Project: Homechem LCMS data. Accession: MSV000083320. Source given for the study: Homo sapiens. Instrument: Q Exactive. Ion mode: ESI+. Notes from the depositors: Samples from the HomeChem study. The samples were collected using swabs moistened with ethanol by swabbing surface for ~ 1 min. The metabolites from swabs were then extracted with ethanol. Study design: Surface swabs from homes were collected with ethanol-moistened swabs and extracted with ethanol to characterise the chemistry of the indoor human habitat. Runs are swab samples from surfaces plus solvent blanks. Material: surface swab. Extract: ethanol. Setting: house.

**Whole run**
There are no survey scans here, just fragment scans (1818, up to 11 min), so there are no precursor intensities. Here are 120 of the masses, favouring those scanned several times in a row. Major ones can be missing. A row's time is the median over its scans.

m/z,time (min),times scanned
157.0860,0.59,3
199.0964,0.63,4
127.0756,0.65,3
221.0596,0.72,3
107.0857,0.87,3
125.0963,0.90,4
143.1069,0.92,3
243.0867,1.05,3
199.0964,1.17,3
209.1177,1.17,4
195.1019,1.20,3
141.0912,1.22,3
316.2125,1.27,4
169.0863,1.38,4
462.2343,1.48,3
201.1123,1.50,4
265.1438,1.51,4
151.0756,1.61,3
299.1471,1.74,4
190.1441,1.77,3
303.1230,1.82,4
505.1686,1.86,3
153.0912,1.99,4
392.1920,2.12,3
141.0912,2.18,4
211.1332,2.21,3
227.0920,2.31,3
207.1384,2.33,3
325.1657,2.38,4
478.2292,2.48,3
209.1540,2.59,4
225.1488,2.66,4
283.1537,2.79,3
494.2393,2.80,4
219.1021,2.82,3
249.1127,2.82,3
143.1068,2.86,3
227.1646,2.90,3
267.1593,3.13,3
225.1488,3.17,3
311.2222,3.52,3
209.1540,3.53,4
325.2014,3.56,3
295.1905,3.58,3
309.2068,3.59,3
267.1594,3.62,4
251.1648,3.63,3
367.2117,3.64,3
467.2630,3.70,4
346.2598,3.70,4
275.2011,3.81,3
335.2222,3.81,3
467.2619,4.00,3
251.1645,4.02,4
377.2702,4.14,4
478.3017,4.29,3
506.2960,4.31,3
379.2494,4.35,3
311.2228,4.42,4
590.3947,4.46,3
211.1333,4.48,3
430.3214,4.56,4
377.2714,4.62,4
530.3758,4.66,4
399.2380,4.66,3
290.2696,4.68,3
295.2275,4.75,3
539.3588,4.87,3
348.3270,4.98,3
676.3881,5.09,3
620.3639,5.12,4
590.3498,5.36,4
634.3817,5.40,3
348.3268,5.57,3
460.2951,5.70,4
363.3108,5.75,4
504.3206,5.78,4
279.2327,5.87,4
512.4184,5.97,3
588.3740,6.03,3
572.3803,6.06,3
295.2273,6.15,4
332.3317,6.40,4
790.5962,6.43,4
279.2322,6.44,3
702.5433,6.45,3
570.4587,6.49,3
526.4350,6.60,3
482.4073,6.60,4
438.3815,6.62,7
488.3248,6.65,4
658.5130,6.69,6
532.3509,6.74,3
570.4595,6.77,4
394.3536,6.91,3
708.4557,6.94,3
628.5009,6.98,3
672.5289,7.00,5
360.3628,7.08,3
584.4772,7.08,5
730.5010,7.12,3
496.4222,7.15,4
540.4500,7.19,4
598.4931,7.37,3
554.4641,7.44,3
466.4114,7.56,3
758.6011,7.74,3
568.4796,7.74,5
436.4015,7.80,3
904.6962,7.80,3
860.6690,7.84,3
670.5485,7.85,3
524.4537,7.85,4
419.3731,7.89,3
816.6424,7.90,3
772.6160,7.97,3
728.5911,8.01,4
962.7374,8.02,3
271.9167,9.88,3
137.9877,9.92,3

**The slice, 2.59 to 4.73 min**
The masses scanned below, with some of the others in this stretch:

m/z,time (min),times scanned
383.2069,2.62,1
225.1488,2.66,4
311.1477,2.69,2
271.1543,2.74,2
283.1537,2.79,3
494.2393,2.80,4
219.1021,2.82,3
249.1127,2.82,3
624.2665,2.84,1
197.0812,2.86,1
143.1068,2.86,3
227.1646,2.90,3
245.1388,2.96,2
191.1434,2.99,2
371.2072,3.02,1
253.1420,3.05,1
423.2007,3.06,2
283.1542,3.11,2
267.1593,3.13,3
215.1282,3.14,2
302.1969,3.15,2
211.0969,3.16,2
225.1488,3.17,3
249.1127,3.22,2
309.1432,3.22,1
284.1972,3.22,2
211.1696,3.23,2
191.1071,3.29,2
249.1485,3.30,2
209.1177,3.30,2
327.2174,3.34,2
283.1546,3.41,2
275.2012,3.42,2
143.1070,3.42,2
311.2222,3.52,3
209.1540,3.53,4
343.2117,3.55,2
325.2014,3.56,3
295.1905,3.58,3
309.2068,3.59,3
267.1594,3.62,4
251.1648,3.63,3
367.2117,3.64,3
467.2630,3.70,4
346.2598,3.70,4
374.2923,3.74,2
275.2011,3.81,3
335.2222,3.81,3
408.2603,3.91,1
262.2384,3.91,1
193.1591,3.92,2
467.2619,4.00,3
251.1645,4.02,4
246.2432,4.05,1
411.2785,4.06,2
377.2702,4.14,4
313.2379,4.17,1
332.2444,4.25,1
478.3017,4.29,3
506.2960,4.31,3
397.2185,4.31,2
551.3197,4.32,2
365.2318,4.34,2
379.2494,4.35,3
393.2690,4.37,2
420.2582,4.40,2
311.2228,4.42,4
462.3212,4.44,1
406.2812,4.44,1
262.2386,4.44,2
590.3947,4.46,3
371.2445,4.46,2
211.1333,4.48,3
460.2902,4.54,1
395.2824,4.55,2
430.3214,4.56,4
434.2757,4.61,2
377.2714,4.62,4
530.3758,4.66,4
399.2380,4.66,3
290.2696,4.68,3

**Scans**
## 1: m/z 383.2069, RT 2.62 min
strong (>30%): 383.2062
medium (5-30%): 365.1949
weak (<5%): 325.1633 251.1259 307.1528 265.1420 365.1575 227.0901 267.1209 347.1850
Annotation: Likely formula C18H32O7 ([M+Na]+, ion C18H32NaO7+). Confidence 0.94.
Assigned peaks: 383.2062: C18H32NaO7+ precursor | 365.1949: C18H30NaO6+ loss of H2O | 325.1633: C15H26NaO6+ loss of C3H6O | 307.1528: C15H24NaO5+ loss of C3H8O2 | 267.1209: C12H20NaO5+ loss of C6H12O2 | 265.1420: C13H22NaO4+ loss of C5H10O3 | 251.1259: C12H20NaO4+ loss of C6H12O3 | 227.0901: C9H16NaO5+ loss of C9H16O2

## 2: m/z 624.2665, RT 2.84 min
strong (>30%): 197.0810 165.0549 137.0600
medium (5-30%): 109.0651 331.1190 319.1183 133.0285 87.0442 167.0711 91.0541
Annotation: Likely formula C30H38O13 ([M+NH4]+, ion C30H42NO13+). Confidence 0.99.
Assigned peaks: 331.1190: C18H19O6+ | 319.1183: C17H19O6+ | 197.0810: C10H13O4+ | 167.0711: C9H11O3+ | 165.0549: C9H9O3+ | 137.0600: C8H9O2+ | 133.0285: C8H5O2+ | 109.0651: C7H9O+ | 91.0541: C7H7+ | 87.0442: C4H7O2+

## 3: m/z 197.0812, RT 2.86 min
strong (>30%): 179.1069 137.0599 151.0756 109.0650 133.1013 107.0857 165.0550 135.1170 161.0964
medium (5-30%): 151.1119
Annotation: Composition C10H13O4+; not identified further. Confidence 1.00.
Assigned peaks: 165.0550: C9H9O3+ loss of CH4O | 151.0756: C9H11O2+ loss of CH2O2 | 137.0599: C8H9O2+ loss of C2H4O2 | 109.0650: C7H9O+ loss of C3H4O3 | 107.0857: C8H11+ loss of C2H2O4

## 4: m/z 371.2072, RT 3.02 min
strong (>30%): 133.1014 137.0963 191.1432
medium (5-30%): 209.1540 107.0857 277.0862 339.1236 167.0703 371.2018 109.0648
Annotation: Composition C19H31O7+; not identified further. Confidence 0.97.
Assigned peaks: 209.1540: C13H21O2+ loss of C6H10O5 | 191.1432: C13H19O+ loss of C6H12O6 | 167.0703: C9H11O3+ | 137.0963: C9H13O+ | 133.1014: C10H13+ | 109.0648: C7H9O+ | 107.0857: C8H11+

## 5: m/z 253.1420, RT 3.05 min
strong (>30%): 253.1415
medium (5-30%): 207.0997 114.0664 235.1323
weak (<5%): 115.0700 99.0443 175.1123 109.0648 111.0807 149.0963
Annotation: Ion formula probably C12H22NaO4+. Another ion of the same compound would help confirm this. Confidence 0.67.
Assigned peaks: 253.1415: C12H22NaO4+ precursor | 207.0997: C10H16NaO3+ loss of C2H6O | 175.1123: C12H15O+ | 149.0963: C10H13O+ | 111.0807: C7H11O+ loss of C5H11NaO3 | 109.0648: C7H9O+ | 99.0443: C5H7O2+ loss of C7H15NaO2

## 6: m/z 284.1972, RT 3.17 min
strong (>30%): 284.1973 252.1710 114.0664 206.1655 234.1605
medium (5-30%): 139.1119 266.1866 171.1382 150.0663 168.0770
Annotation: Likely formula C14H25N3O3 ([M+H]+, ion C14H26N3O3+). Confidence 0.96.
Assigned peaks: 284.1973: C14H26N3O3+ precursor | 266.1866: C14H24N3O2+ loss of H2O | 252.1710: C13H22N3O2+ loss of CH4O | 234.1605: C13H20N3O+ | 206.1655: C12H20N3+ loss of C2H6O3 | 171.1382: C10H19O2+ loss of C4H7N3O | 168.0770: C7H10N3O2+ loss of C7H16O | 150.0663: C7H8N3O+ | 139.1119: C9H15O+ loss of C5H11N3O2 | 114.0664: C4H8N3O+ loss of C10H18O2

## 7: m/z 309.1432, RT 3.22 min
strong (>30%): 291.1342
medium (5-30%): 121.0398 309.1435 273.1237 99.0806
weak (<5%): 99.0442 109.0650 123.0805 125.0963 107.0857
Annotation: Likely formula C15H20N2O5 ([M+H]+, ion C15H21N2O5+). Confidence 0.92.
Assigned peaks: 309.1435: C15H21N2O5+ precursor | 291.1342: C15H19N2O4+ loss of H2O | 273.1237: C15H17N2O3+ loss of 2 H2O | 121.0398: C6H5N2O+ loss of C9H16O4 | 99.0806: C6H11O+ | 99.0442: C5H7O2+

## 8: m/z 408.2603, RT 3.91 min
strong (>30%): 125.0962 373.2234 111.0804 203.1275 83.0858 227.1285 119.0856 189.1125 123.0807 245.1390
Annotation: Likely formula C19H34O8 ([M+NH4]+, ion C19H38NO8+). Confidence 0.93.
Assigned peaks: 373.2234: C19H33O7+ loss of H2O + NH3 | 245.1390: C12H21O5+ loss of C7H17NO3 | 203.1275: C10H19O4+ | 189.1125: C9H17O4+ | 125.0962: C8H13O+ | 123.0807: C8H11O+ | 119.0856: C9H11+ | 111.0804: C7H11O+ | 83.0858: C6H11+

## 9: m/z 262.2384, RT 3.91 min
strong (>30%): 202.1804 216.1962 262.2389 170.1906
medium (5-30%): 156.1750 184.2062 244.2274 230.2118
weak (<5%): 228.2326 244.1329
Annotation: Ion formula probably C14H32NO3+. Confidence 0.86.
Assigned peaks: 262.2389: C14H32NO3+ precursor | 244.2274: C14H30NO2+ loss of H2O | 230.2118: C13H28NO2+ loss of CH4O | 216.1962: C12H26NO2+ loss of C2H6O | 202.1804: C11H24NO2+ loss of C3H8O | 184.2062: C12H26N+ loss of C2H6O3 | 170.1906: C11H24N+ loss of C3H8O3 | 156.1750: C10H22N+ loss of C4H10O3

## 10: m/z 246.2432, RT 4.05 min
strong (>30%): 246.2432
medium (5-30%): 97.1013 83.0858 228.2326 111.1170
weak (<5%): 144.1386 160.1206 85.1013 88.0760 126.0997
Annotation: Likely formula C14H31NO2 ([M+H]+, ion C14H32NO2+). Confidence 0.76.
Assigned peaks: 246.2432: C14H32NO2+ precursor | 228.2326: C14H30NO+ loss of H2O | 144.1386: C8H18NO+ loss of C6H14O | 111.1170: C8H15+ | 97.1013: C7H13+ | 88.0760: C4H10NO+ loss of C10H22O | 85.1013: C6H13+ loss of C8H19NO2 | 83.0858: C6H11+

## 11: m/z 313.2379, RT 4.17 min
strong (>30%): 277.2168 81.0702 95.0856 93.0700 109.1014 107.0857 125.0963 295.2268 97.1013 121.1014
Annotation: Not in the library, but it fragments like FA 18:2;O offset by +15.9949 = +O. So [M+H]+ of C18H32O4. Treat the relationship as a lead only.
Assigned peaks: 295.2268: C18H31O3+ loss of H2O | 277.2168: C18H29O2+ loss of 2 H2O | 125.0963: C8H13O+ loss of C10H20O3 | 121.1014: C9H13+ loss of C9H20O4 | 109.1014: C8H13+ | 107.0857: C8H11+ | 97.1013: C7H13+ | 95.0856: C7H11+ | 93.0700: C7H9+ | 81.0702: C6H9+

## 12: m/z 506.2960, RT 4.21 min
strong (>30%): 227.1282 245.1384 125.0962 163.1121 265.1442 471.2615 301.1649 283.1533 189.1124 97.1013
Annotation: Ion formula probably C24H44NO10+. Confidence 0.88.
Assigned peaks: 471.2615: C24H39O9+ loss of H2O + NH3 | 301.1649: C15H25O6+ | 283.1533: C15H23O5+ | 265.1442: C15H21O4+ | 245.1384: C12H21O5+ | 227.1282: C12H19O4+ | 189.1124: C9H17O4+ | 163.1121: C11H15O+ | 125.0962: C8H13O+ | 97.1013: C7H13+

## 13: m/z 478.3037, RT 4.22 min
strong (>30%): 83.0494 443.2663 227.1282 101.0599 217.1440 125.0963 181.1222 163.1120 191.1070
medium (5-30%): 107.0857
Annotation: Ion formula probably C23H44NO9+. Confidence 0.85.
Assigned peaks: 443.2663: C23H39O8+ loss of H2O + NH3 | 227.1282: C12H19O4+ | 217.1440: C11H21O4+ | 191.1070: C12H15O2+ | 181.1222: C11H17O2+ | 163.1120: C11H15O+ | 125.0963: C8H13O+ | 107.0857: C8H11+ | 101.0599: C5H9O2+ | 83.0494: C5H7O+

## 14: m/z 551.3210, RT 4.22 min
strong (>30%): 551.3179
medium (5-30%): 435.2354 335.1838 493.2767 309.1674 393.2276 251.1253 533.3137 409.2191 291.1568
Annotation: Ion formula probably C28H48NaO9+. Confidence 0.57.
Assigned peaks: 551.3179: C28H48NaO9+ precursor | 493.2767: C25H42NaO8+ loss of C3H6O | 435.2354: C22H36NaO7+ loss of C6H12O2 | 409.2191: C20H34NaO7+ loss of C8H14O2 | 393.2276: C22H33O6+ | 335.1838: C17H28NaO5+ | 309.1674: C15H26NaO5+ | 291.1568: C15H24NaO4+ | 251.1253: C12H20NaO4+

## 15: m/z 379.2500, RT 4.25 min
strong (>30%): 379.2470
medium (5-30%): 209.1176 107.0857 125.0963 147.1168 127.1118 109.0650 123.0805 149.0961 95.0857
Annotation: Likely formula C22H34O5 ([M+H]+, ion C22H35O5+). Confidence 0.76.
Assigned peaks: 379.2470: C22H35O5+ precursor | 209.1176: C12H17O3+ loss of C10H18O2 | 149.0961: C10H13O+ | 147.1168: C11H15+ | 127.1118: C8H15O+ | 125.0963: C8H13O+ | 123.0805: C8H11O+ | 109.0650: C7H9O+ | 107.0857: C8H11+ | 95.0857: C7H11+

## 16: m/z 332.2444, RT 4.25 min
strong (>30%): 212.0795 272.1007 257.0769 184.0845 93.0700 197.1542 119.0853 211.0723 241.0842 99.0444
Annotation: Ion formula probably C17H34NO5+. This scan alone may not settle the call.

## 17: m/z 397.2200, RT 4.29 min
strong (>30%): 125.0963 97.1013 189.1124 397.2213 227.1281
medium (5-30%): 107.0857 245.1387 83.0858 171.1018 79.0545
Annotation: Ion formula probably C19H34NaO7+. Another ion of the same compound would help confirm this. Confidence 0.75.
Assigned peaks: 397.2213: C19H34NaO7+ precursor | 245.1387: C12H21O5+ loss of C7H13NaO2 | 227.1281: C12H19O4+ loss of C7H15NaO3 | 189.1124: C9H17O4+ | 171.1018: C9H15O3+ | 125.0963: C8H13O+ | 107.0857: C8H11+ | 97.1013: C7H13+ | 83.0858: C6H11+ | 79.0545: C6H7+

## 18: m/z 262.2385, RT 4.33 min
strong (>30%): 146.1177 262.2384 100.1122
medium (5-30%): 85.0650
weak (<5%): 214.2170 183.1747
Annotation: Ion formula probably C14H32NO3+. Confidence 0.74.
Assigned peaks: 262.2384: C14H32NO3+ precursor | 214.2170: C13H28NO+ loss of CH4O2 | 183.1747: C12H23O+ | 146.1177: C7H16NO2+ loss of C7H16O | 100.1122: C6H14N+ loss of C8H18O3 | 85.0650: C5H9O+

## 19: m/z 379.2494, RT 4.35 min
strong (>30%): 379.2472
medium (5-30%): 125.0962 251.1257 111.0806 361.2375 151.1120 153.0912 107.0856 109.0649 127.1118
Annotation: Likely formula C22H34O5 ([M+H]+, ion C22H35O5+). Confidence 0.80.
Assigned peaks: 379.2472: C22H35O5+ precursor | 361.2375: C22H33O4+ loss of H2O | 153.0912: C9H13O2+ | 151.1120: C10H15O+ | 127.1118: C8H15O+ | 125.0962: C8H13O+ | 111.0806: C7H11O+ | 109.0649: C7H9O+ | 107.0856: C8H11+

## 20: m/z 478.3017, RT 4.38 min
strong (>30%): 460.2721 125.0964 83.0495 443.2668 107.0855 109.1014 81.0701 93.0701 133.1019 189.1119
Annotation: Ion formula probably C23H44NO9+. Confidence 0.79.
Assigned peaks: 189.1119: C9H17O4+ | 133.1019: C10H13+ | 125.0964: C8H13O+ | 109.1014: C8H13+ | 107.0855: C8H11+ | 93.0701: C7H9+ | 83.0495: C5H7O+ | 81.0701: C6H9+

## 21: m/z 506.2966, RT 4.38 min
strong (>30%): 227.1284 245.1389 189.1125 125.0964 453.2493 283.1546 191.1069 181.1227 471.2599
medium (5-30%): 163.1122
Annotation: Ion formula probably C24H44NO10+. Confidence 0.88.
Assigned peaks: 471.2599: C24H39O9+ loss of H2O + NH3 | 453.2493: C24H37O8+ loss of 2 H2O + NH3 | 283.1546: C15H23O5+ | 245.1389: C12H21O5+ | 227.1284: C12H19O4+ | 191.1069: C12H15O2+ | 189.1125: C9H17O4+ | 181.1227: C11H17O2+ | 163.1122: C11H15O+ | 125.0964: C8H13O+

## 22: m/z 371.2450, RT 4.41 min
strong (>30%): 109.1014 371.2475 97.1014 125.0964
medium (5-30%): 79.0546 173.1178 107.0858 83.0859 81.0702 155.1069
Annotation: Ion formula probably C20H35O6+. Another ion of the same compound would help confirm this. Confidence 0.90.
Assigned peaks: 371.2475: C20H35O6+ precursor | 173.1178: C9H17O3+ loss of C11H18O3 | 155.1069: C9H15O2+ | 125.0964: C8H13O+ | 109.1014: C8H13+ | 107.0858: C8H11+ | 97.1014: C7H13+ | 83.0859: C6H11+ | 81.0702: C6H9+ | 79.0546: C6H7+

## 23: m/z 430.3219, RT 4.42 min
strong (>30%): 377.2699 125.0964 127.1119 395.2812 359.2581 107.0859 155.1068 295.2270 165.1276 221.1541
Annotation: Low-mass fragments fit 165.1276 C11H17O+, 155.1068 C9H15O2+, 127.1119 C8H15O+, 125.0964 C8H13O+, 107.0859 C8H11+.

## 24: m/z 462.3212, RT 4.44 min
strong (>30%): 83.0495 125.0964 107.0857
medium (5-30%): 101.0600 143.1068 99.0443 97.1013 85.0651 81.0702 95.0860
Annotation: Tentative formulas, best first: C27H44NO5+, score 0.72. Under C27H44NO5+: assigned product ions: 143.1068 C8H15O2+, 125.0964 C8H13O+, 107.0857 C8H11+, 101.0600 C5H9O2+, 99.0443 C5H7O2+, 97.1013 C7H13+, 95.0860 C7H11+, 85.0651 C5H9O+, 83.0495 C5H7O+, 81.0702 C6H9+.

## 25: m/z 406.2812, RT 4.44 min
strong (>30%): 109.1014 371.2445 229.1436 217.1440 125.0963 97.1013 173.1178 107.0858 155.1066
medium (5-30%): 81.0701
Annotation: Mass differences fit H2O + NH3 to 371.2445. Tentative formulas, best first: C20H40NO7+, score 0.84. The first would be C20H36O7 as [M+NH4]+. Under C20H40NO7+: peaks explained: 371.2445 C20H35O6+, 229.1436 C12H21O4+, 217.1440 C11H21O4+, 173.1178 C9H17O3+, 155.1066 C9H15O2+, 125.0963 C8H13O+, 109.1014 C8H13+, 107.0858 C8H11+, 97.1013 C7H13+, 81.0701 C6H9+.

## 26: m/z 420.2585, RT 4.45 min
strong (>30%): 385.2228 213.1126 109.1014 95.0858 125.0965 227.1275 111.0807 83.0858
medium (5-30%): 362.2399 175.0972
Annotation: Ion formula probably C20H38NO8+. This scan alone may not settle the call. Confidence 0.71.
Assigned peaks: 385.2228: C20H33O7+ loss of H2O + NH3 | 227.1275: C12H19O4+ loss of C8H19NO4 | 213.1126: C11H17O4+ | 175.0972: C8H15O4+ | 125.0965: C8H13O+ | 111.0807: C7H11O+ | 109.1014: C8H13+ | 95.0858: C7H11+ | 83.0858: C6H11+

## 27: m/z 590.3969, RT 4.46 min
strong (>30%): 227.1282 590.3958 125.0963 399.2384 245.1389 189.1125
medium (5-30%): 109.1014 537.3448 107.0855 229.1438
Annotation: Low-mass fragments fit 125.0963 C8H13O+, 109.1014 C8H13+, 107.0855 C8H11+.

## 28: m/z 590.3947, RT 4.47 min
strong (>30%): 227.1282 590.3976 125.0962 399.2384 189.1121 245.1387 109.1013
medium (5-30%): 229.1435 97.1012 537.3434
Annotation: Low-mass fragments fit 125.0962 C8H13O+, 109.1013 C8H13+, 97.1012 C7H13+.

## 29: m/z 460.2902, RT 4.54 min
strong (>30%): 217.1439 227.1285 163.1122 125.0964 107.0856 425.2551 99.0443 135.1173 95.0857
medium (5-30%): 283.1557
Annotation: Likely formula C23H38O8 ([M+NH4]+, ion C23H42NO8+). Confidence 0.97.
Assigned peaks: 425.2551: C23H37O7+ loss of H2O + NH3 | 283.1557: C15H23O5+ loss of C8H19NO3 | 227.1285: C12H19O4+ | 217.1439: C11H21O4+ | 163.1122: C11H15O+ | 135.1173: C10H15+ | 125.0964: C8H13O+ | 107.0856: C8H11+ | 99.0443: C5H7O2+ | 95.0857: C7H11+

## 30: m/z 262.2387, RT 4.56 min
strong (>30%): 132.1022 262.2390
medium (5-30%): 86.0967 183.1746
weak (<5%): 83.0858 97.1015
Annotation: Tentative formulas, best first: C14H32NO3+, score 0.76. Under C14H32NO3+: fragment formulas: 183.1746 C12H23O+, 132.1022 C6H14NO2+, 86.0967 C5H12N+.

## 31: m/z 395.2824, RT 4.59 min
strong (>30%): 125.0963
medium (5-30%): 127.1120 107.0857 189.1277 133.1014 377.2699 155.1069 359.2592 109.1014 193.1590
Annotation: Low-mass fragments fit 155.1069 C9H15O2+, 133.1014 C10H13+, 127.1120 C8H15O+, 125.0963 C8H13O+, 109.1014 C8H13+, 107.0857 C8H11+. Tentative formulas, best first: C22H40N2O2P+, score 0.10; C20H43O5S+, score 0.08.

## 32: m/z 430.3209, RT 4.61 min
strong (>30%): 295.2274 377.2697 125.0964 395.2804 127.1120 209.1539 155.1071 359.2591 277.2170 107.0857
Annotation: Low-mass fragments fit 155.1071 C9H15O2+, 127.1120 C8H15O+, 125.0964 C8H13O+, 107.0857 C8H11+.

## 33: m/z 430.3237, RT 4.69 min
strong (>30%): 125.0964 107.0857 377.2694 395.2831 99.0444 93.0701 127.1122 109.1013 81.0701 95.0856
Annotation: Low-mass fragments fit 127.1122 C8H15O+, 125.0964 C8H13O+, 109.1013 C8H13+, 107.0857 C8H11+, 99.0444 C5H7O2+, 95.0856 C7H11+, 93.0701 C7H9+, 81.0701 C6H9+.

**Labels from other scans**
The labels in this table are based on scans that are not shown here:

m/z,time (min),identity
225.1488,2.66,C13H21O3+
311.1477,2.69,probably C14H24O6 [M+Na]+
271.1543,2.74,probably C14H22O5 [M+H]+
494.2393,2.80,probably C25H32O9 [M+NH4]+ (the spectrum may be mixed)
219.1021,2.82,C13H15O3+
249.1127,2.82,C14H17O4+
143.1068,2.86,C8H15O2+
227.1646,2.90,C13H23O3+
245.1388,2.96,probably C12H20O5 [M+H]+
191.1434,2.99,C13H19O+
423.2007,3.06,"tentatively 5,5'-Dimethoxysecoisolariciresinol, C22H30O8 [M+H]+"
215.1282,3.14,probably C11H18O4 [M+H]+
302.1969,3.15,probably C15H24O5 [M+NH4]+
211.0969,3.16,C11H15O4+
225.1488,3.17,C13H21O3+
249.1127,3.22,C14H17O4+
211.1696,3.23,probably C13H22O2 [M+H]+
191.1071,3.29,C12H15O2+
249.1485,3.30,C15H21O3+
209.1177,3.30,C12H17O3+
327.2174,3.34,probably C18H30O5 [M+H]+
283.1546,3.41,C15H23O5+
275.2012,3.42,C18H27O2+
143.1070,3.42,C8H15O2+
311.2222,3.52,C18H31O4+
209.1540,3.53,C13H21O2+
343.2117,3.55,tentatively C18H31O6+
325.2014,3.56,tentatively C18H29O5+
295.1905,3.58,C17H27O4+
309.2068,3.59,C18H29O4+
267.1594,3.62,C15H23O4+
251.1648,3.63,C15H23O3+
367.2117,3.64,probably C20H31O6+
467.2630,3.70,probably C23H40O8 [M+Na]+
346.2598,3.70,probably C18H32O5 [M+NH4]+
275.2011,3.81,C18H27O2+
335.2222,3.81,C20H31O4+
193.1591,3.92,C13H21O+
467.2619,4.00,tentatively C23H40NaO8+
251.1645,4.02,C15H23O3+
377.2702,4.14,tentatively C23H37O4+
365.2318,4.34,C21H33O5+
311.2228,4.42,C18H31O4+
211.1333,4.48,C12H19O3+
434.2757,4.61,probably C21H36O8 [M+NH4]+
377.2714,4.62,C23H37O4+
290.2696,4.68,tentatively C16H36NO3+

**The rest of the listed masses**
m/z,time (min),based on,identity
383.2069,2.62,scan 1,probably C18H32O7 [M+Na]+
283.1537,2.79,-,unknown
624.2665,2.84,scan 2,probably C30H38O13 [M+NH4]+
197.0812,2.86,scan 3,C10H13O4+
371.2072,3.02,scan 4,C19H31O7+
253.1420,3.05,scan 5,tentatively C12H22NaO4+
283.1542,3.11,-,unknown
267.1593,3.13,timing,probably [M+H-H2O]+ of the molecule that gives 302.1969 (C15H24O5)
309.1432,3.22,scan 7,probably C15H20N2O5 [M+H]+
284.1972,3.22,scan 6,probably C14H25N3O3 [M+H]+
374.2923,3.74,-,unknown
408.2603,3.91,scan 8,probably C19H34O8 [M+NH4]+
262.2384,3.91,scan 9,tentatively C14H32NO3+
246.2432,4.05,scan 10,probably C14H31NO2 [M+H]+
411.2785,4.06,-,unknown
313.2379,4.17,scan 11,probably C18H32O4 [M+H]+
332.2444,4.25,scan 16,tentatively C17H34NO5+
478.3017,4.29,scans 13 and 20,tentatively C23H44NO9+
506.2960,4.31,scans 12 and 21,tentatively C24H44NO10+
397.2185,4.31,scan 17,tentatively C19H34NaO7+
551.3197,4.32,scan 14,tentatively C28H48NaO9+
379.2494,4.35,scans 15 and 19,probably C22H34O5 [M+H]+
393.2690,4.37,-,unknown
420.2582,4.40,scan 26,tentatively C20H38NO8+
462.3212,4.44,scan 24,unknown
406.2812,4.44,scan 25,unknown
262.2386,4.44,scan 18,tentatively C14H32NO3+
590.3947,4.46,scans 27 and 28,unknown
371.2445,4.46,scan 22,tentatively C20H35O6+
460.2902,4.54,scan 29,probably C23H38O8 [M+NH4]+
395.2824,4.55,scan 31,unknown
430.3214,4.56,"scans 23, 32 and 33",unknown
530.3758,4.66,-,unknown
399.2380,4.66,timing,probably [M+H-H2O]+ of the molecule that gives 434.2757 (C21H36O8)

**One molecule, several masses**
- At 3.15 min, 2 masses probably come from one molecule, C15H24O5: 302.1969 [M+NH4]+ and 267.1593 [M+H-H2O]+.
- At 4.61 min, 2 masses probably come from one molecule, C21H36O8: 434.2757 [M+NH4]+ and 399.2380 [M+H-H2O]+.